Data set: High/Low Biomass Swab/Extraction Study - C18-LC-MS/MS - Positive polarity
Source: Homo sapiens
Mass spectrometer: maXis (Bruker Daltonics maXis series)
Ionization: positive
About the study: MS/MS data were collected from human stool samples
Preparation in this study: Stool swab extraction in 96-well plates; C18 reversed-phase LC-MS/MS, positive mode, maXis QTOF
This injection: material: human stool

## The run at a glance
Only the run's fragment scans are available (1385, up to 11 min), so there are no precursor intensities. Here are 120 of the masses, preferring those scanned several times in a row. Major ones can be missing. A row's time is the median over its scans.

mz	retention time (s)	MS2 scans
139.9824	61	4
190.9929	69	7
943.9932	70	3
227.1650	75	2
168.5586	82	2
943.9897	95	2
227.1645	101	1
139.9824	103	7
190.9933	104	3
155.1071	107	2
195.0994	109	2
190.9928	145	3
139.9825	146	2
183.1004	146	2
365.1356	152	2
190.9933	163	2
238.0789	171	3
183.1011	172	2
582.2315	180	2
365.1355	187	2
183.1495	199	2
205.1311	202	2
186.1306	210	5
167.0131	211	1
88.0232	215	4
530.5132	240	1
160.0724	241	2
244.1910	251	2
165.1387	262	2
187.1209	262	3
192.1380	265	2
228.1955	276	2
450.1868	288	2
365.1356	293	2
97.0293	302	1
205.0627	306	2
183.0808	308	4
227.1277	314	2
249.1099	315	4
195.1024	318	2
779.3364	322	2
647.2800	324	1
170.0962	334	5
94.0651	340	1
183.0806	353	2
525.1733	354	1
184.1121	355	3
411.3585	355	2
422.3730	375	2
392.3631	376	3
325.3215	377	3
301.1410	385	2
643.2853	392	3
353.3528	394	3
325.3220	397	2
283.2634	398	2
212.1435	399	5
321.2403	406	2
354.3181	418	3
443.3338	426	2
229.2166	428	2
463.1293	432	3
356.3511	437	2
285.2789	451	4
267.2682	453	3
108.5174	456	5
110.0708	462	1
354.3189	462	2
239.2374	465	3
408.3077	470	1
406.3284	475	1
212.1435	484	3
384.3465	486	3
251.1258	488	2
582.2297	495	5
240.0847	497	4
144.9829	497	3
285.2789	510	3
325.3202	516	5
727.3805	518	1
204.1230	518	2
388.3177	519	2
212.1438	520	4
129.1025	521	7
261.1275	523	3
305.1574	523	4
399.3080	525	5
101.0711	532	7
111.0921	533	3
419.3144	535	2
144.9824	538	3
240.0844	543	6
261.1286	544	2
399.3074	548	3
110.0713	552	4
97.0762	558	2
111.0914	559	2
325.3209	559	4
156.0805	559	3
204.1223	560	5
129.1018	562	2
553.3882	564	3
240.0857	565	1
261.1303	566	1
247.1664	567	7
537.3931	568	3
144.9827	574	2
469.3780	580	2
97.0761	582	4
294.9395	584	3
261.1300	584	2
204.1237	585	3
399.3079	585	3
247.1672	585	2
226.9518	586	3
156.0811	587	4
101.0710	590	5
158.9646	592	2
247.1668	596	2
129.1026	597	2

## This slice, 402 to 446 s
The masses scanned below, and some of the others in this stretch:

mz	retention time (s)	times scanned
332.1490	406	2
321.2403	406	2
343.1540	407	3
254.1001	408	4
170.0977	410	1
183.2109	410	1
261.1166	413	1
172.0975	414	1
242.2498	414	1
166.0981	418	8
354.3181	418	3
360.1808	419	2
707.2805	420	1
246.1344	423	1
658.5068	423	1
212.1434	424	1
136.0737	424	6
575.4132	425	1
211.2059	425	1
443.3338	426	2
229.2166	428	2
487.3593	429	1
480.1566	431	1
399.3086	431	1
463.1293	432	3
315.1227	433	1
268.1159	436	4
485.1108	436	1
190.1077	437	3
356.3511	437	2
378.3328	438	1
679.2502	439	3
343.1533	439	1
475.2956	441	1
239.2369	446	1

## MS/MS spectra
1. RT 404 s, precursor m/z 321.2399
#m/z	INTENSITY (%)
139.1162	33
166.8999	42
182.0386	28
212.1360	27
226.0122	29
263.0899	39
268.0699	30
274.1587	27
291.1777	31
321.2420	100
Ion formula probably C18H34NaO3+. Another ion of the same compound would help confirm this. Some main peaks are unassigned, so the spectrum may be mixed.

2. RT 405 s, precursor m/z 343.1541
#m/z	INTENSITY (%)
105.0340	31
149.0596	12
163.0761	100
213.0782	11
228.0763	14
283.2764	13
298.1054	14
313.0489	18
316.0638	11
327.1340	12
[M+H]+ of C20H22O5; probably Di(propylene glycol) dibenzoate, CC(COCC(C)OC(=O)c1ccccc1)OC(=O)c1ccccc1 or a near isomer. Confidence 0.74.
Chance of each structure for C20H22O5 [M+H]+: 0.43 Di(propylene glycol) dibenzoate, CC(COCC(C)OC(=O)c1ccccc1)OC(=O)c1ccccc1; 0.06 3-(3-benzoyloxypropoxy)propyl benzoate, O=C(OCCCOCCCOC(=O)c1ccccc1)c1ccccc1; 0.06 2-(2-benzoyloxypropoxy)propyl benzoate, CC(COC(=O)c1ccccc1)OCC(C)OC(=O)c1ccccc1; 0.45 something else
Assigned peaks: 163.0761: C10H11O2+; 149.0596: C9H9O2+; 105.0340: C7H5O+

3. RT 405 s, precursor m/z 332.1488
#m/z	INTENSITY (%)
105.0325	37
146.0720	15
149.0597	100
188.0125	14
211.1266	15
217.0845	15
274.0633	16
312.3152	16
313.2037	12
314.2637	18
The ion is C18H22NO5+. A better scan would help confirm this. Confidence 0.91.
Assigned peaks: 217.0845: C13H13O3+; 149.0597: C9H9O2+; 105.0325: C7H5O+

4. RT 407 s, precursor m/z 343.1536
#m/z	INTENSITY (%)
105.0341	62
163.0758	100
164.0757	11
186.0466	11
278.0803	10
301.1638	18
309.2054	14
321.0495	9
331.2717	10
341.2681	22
Tentatively Di(propylene glycol) dibenzoate, CC(COCC(C)OC(=O)c1ccccc1)OC(=O)c1ccccc1 or a related isomer (C20H22O5, [M+H]+). Confidence 0.57.
Chance of each structure for C20H22O5 [M+H]+: 0.42 Di(propylene glycol) dibenzoate, CC(COCC(C)OC(=O)c1ccccc1)OC(=O)c1ccccc1; 0.22 2-(2-benzoyloxypropoxy)propyl benzoate, CC(COC(=O)c1ccccc1)OCC(C)OC(=O)c1ccccc1; 0.10 3-(3-benzoyloxypropoxy)propyl benzoate, O=C(OCCCOCCCOC(=O)c1ccccc1)c1ccccc1; 0.26 something else
Assigned peaks: 163.0758: C10H11O2+; 105.0341: C7H5O+

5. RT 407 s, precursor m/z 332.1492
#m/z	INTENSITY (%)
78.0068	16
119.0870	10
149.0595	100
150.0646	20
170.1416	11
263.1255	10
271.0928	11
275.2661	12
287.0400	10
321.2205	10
The ion is C18H22NO5+. A better scan would help confirm this. Confidence 0.91.
Assigned peaks: 263.1255: C15H19O4+ (C3H3NO lost); 149.0595: C9H9O2+; 119.0870: C9H11+

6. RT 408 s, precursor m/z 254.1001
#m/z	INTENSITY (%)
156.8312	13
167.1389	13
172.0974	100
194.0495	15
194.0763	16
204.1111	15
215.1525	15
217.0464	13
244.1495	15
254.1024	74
Ion formula probably C10H17NNaO5+. A better scan would help confirm this.

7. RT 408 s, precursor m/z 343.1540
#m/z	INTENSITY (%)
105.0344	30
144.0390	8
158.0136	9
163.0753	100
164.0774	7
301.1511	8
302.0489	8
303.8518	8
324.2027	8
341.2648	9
[M+H]+ of C20H22O5; probably Di(propylene glycol) dibenzoate, CC(COCC(C)OC(=O)c1ccccc1)OC(=O)c1ccccc1 or a near isomer. Confidence 0.74.
Chance of each structure for C20H22O5 [M+H]+: 0.43 Di(propylene glycol) dibenzoate, CC(COCC(C)OC(=O)c1ccccc1)OC(=O)c1ccccc1; 0.07 2-(2-benzoyloxypropoxy)propyl benzoate, CC(COC(=O)c1ccccc1)OCC(C)OC(=O)c1ccccc1; 0.05 3-(3-benzoyloxypropoxy)propyl benzoate, O=C(OCCCOCCCOC(=O)c1ccccc1)c1ccccc1; 0.45 something else
Assigned peaks: 163.0753: C10H11O2+; 105.0344: C7H5O+

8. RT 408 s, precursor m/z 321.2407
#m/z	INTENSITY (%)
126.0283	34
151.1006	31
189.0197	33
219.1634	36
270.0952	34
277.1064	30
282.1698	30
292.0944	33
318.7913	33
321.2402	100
The ion is C18H34NaO3+. Another ion of the same compound would help confirm this. Some main peaks are unassigned, so the spectrum may be mixed.

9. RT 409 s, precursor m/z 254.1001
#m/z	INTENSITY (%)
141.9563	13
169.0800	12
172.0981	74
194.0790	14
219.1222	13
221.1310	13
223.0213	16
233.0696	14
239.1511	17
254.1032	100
Neutral losses: C2H4O2 to 194.0790. No confident formula. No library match.

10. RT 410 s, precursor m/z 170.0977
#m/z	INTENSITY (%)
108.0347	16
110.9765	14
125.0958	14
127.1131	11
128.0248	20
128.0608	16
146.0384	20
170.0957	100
Ion formula probably C12H12N+.

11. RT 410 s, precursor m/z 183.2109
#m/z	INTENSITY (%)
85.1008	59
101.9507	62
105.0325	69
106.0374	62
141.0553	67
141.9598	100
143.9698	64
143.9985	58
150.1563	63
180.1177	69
Low-mass fragments fit 85.1008 C6H13+. No confident formula. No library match.

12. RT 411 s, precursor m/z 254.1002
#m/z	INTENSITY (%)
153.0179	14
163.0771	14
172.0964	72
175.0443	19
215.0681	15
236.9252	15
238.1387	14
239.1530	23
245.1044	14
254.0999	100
Ion formula probably C10H17NNaO5+. A better scan would help confirm this.

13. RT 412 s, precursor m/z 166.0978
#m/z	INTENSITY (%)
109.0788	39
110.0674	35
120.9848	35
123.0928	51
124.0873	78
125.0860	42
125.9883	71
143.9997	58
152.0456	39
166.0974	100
The ion is C8H12N3O+. A better scan would help confirm this. Some main peaks are unassigned, so the spectrum may be mixed.

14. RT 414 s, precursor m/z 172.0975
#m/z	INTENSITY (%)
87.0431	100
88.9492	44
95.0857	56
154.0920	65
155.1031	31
Ion formula probably C8H14NO3+. Confidence 0.84.
Assigned peaks: 95.0857: C7H11+ (CH3NO3 lost); 87.0431: C4H7O2+ (C4H7NO lost)

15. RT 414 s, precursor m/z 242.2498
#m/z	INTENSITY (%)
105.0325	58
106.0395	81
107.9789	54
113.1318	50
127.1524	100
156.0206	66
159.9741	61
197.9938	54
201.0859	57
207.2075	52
Ion formula probably C15H32NO+. A better scan would help confirm this. Some main peaks are unassigned, so the spectrum may be mixed.

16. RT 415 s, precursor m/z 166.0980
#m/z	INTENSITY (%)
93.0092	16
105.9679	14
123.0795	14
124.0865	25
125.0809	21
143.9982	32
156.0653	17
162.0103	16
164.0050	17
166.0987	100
Ion formula probably C8H12N3O+. A better scan would help confirm this. Some main peaks are unassigned, so the spectrum may be mixed.

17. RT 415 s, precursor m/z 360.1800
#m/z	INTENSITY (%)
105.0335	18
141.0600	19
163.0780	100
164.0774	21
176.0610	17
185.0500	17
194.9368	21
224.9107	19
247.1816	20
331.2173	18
Ion formula probably C20H26NO5+. Another ion of the same compound would help confirm this. Some main peaks are unassigned, so the spectrum may be mixed.

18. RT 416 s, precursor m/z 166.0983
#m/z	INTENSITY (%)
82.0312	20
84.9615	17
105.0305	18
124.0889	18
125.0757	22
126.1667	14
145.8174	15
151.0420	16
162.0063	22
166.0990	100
Ion formula probably C8H12N3O+. A better scan would help confirm this. Some main peaks are unassigned, so the spectrum may be mixed.

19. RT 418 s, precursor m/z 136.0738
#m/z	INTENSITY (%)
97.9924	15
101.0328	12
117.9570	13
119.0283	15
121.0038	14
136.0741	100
Ion formula probably C6H11NNaO+. Another ion of the same compound would help confirm this.

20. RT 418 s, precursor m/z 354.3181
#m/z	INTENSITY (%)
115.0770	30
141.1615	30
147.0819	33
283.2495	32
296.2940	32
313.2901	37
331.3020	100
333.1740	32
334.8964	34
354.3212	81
Low-mass fragments fit 115.0770 C6H11O2+. No confident formula. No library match.

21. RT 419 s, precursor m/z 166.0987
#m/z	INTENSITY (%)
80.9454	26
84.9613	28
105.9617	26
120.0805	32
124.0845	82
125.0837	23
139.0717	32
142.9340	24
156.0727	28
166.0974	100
The ion is C8H12N3O+. A better scan would help confirm this. Some main peaks are unassigned, so the spectrum may be mixed.

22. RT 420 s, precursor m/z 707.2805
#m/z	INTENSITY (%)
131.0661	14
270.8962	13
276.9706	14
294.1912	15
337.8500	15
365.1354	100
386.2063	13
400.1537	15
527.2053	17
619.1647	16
Tentatively Di(propylene glycol) dibenzoate, CC(COCC(C)OC(=O)c1ccccc1)OC(=O)c1ccccc1 or a related isomer (C20H22O5, [2M+Na]+). Another ion of the same compound would help confirm this. Confidence 0.67.

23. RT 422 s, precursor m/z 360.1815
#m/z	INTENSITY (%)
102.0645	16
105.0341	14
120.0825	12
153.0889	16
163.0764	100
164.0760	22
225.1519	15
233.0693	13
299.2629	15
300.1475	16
Ion formula probably C20H26NO5+. Another ion of the same compound would help confirm this.

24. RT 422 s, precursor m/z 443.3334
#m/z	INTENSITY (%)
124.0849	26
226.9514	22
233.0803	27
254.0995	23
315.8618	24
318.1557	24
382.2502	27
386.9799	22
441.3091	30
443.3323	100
Ion formula probably C23H48NaO6+. Another ion of the same compound would help confirm this. Some main peaks are unassigned, so the spectrum may be mixed.

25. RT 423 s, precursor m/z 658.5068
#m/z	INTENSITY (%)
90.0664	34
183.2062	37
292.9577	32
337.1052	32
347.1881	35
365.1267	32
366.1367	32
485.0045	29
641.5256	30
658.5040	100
Ion formula probably C33H72NO11+. Another ion of the same compound would help confirm this. Some main peaks are unassigned, so the spectrum may be mixed.

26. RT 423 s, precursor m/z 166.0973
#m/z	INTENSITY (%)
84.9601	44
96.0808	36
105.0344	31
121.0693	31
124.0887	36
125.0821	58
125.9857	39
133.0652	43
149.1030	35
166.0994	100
Ion formula probably C8H12N3O+. A better scan would help confirm this. Some main peaks are unassigned, so the spectrum may be mixed.

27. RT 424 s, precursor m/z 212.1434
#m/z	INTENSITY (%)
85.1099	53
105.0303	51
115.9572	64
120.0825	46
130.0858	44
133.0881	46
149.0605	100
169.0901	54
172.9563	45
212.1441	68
Ion formula probably C15H18N+. A better scan would help confirm this. Some main peaks are unassigned, so the spectrum may be mixed.

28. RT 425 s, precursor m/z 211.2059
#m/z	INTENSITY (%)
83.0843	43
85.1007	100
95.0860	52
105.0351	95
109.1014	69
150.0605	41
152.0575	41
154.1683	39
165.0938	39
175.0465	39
Ion formula probably C14H27O+. Some main peaks are unassigned, so the spectrum may be mixed.

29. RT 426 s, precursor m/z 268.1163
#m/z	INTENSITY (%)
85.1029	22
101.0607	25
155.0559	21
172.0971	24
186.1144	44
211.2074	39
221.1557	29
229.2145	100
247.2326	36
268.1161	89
No confident formula. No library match.

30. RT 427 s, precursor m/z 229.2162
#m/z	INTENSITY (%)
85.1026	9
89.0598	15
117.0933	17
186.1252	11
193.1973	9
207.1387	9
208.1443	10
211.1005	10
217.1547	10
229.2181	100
Ion formula probably C14H29O2+.

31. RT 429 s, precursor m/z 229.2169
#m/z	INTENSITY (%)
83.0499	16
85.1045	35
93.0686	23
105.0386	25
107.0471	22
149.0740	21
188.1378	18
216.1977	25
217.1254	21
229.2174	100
The ion is C14H29O2+. A better scan would help confirm this. Some main peaks are unassigned, so the spectrum may be mixed.

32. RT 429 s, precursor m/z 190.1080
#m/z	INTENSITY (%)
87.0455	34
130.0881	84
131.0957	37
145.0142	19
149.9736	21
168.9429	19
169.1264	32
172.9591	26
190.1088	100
Ion formula probably C8H16NO4+.

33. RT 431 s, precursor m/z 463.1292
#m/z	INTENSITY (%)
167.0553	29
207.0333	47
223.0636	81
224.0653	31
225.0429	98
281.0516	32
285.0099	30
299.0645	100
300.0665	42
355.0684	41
No confident formula. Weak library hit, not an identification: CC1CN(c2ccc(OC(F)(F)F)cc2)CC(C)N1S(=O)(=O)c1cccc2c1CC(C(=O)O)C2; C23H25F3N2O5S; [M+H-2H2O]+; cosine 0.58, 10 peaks.

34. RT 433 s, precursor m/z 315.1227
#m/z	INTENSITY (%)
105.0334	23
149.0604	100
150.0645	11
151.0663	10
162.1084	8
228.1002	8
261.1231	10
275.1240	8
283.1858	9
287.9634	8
Tentatively Diethylene glycol dibenzoate, O=C(OCCOCCOC(=O)c1ccccc1)c1ccccc1 or a related isomer (C18H18O5, [M+H]+). A better scan would help confirm this. Confidence 0.53.
Chance of each structure for C18H18O5 [M+H]+: 0.31 Diethylene glycol dibenzoate, O=C(OCCOCCOC(=O)c1ccccc1)c1ccccc1; 0.69 something else
Assigned peaks: 149.0604: C9H9O2+; 105.0334: C7H5O+

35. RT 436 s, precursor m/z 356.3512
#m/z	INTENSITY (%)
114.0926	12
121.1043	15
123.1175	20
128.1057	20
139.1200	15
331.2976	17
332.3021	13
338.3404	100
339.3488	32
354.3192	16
Ion formula probably C22H46NO2+. Confidence 0.76.
Assigned peaks: 338.3404: C22H44NO+ (H2O lost); 128.1057: C7H14NO+; 123.1175: C9H15+; 114.0926: C6H12NO+

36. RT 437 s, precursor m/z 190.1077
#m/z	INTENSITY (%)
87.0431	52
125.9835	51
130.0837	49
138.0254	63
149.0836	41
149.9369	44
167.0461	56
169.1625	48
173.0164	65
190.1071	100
Ion formula probably C8H16NO4+. A better scan would help confirm this. Some main peaks are unassigned, so the spectrum may be mixed.

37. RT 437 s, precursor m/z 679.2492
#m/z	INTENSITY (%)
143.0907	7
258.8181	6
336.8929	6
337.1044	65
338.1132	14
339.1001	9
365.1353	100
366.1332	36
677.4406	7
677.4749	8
No confident formula. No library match.

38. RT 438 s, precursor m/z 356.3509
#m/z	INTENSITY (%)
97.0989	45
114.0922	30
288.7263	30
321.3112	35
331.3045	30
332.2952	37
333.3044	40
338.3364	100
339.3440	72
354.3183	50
The ion is C22H46NO2+. A better scan would help confirm this. Some main peaks are unassigned, so the spectrum may be mixed.

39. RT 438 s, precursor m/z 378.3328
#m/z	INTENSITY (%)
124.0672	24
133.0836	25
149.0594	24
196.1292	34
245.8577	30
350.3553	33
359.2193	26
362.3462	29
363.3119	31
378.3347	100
Ion formula probably C22H45NNaO2+. Another ion of the same compound would help confirm this. Some main peaks are unassigned, so the spectrum may be mixed.

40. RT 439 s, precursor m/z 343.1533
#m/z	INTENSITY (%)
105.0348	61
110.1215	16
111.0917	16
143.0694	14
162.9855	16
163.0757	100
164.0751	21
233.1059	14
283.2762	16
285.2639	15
Tentatively Di(propylene glycol) dibenzoate, CC(COCC(C)OC(=O)c1ccccc1)OC(=O)c1ccccc1 or a related isomer (C20H22O5, [M+H]+).

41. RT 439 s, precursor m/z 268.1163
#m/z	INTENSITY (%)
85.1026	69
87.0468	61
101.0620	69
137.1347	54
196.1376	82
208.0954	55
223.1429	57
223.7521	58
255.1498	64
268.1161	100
Neutral losses: C2H4O2 to 208.0954. Low-mass fragments fit 85.1026 C6H13+. No confident formula. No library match.

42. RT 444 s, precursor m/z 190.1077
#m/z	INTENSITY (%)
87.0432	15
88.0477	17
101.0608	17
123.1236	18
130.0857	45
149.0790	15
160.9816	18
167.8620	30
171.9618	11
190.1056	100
Ion formula probably C8H16NO4+.

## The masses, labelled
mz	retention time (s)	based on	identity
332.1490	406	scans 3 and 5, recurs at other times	probably C18H22NO5+ (perhaps background, or a peak's tail)
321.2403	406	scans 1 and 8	tentatively C18H34NaO3+ (the spectrum may be mixed)
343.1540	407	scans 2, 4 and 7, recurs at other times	likely Di(propylene glycol) dibenzoate or an isomer, C20H22O5 [M+H]+, usually a lab contaminant (perhaps background, or a peak's tail)
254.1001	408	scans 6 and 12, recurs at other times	tentatively C10H17NNaO5+ (perhaps background, or a peak's tail)
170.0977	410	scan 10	tentatively C12H12N+
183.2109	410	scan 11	unlabelled
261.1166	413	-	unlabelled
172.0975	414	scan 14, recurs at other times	tentatively C8H14NO3+ (perhaps background, or a peak's tail)
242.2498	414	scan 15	tentatively C15H32NO+ (the spectrum may be mixed)
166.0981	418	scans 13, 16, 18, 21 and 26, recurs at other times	probably C8H12N3O+ (the spectrum may be mixed) (perhaps background, or a peak's tail)
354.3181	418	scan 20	unlabelled
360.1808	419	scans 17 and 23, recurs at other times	tentatively C20H26NO5+ (the spectrum may be mixed) (perhaps background, or a peak's tail)
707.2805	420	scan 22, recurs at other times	tentatively Di(propylene glycol) dibenzoate or an isomer, C20H22O5 [2M+Na]+, usually a lab contaminant (perhaps background, or a peak's tail)
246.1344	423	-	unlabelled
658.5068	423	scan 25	tentatively C33H72NO11+ (the spectrum may be mixed)
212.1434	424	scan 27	tentatively C15H18N+ (the spectrum may be mixed)
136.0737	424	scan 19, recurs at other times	tentatively C6H11NNaO+ (perhaps background, or a peak's tail)
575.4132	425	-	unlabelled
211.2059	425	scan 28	tentatively C14H27O+ (the spectrum may be mixed)
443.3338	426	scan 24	tentatively C23H48NaO6+ (the spectrum may be mixed)
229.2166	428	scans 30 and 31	tentatively C14H29O2+
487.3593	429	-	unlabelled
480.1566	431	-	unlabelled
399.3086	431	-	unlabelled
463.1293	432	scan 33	unlabelled
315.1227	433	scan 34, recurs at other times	tentatively Diethylene glycol dibenzoate or an isomer, C18H18O5 [M+H]+, usually a lab contaminant (perhaps background, or a peak's tail)
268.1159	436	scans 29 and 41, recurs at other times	unlabelled (perhaps background, or a peak's tail)
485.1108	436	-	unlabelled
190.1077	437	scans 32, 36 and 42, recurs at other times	tentatively C8H16NO4+ (perhaps background, or a peak's tail)
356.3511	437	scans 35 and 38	tentatively C22H46NO2+
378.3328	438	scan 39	tentatively C22H45NNaO2+ (the spectrum may be mixed)
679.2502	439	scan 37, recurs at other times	unlabelled (perhaps background, or a peak's tail)
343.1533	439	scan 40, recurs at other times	tentatively Di(propylene glycol) dibenzoate or an isomer, C20H22O5 [M+H]+, usually a lab contaminant (perhaps background, or a peak's tail)
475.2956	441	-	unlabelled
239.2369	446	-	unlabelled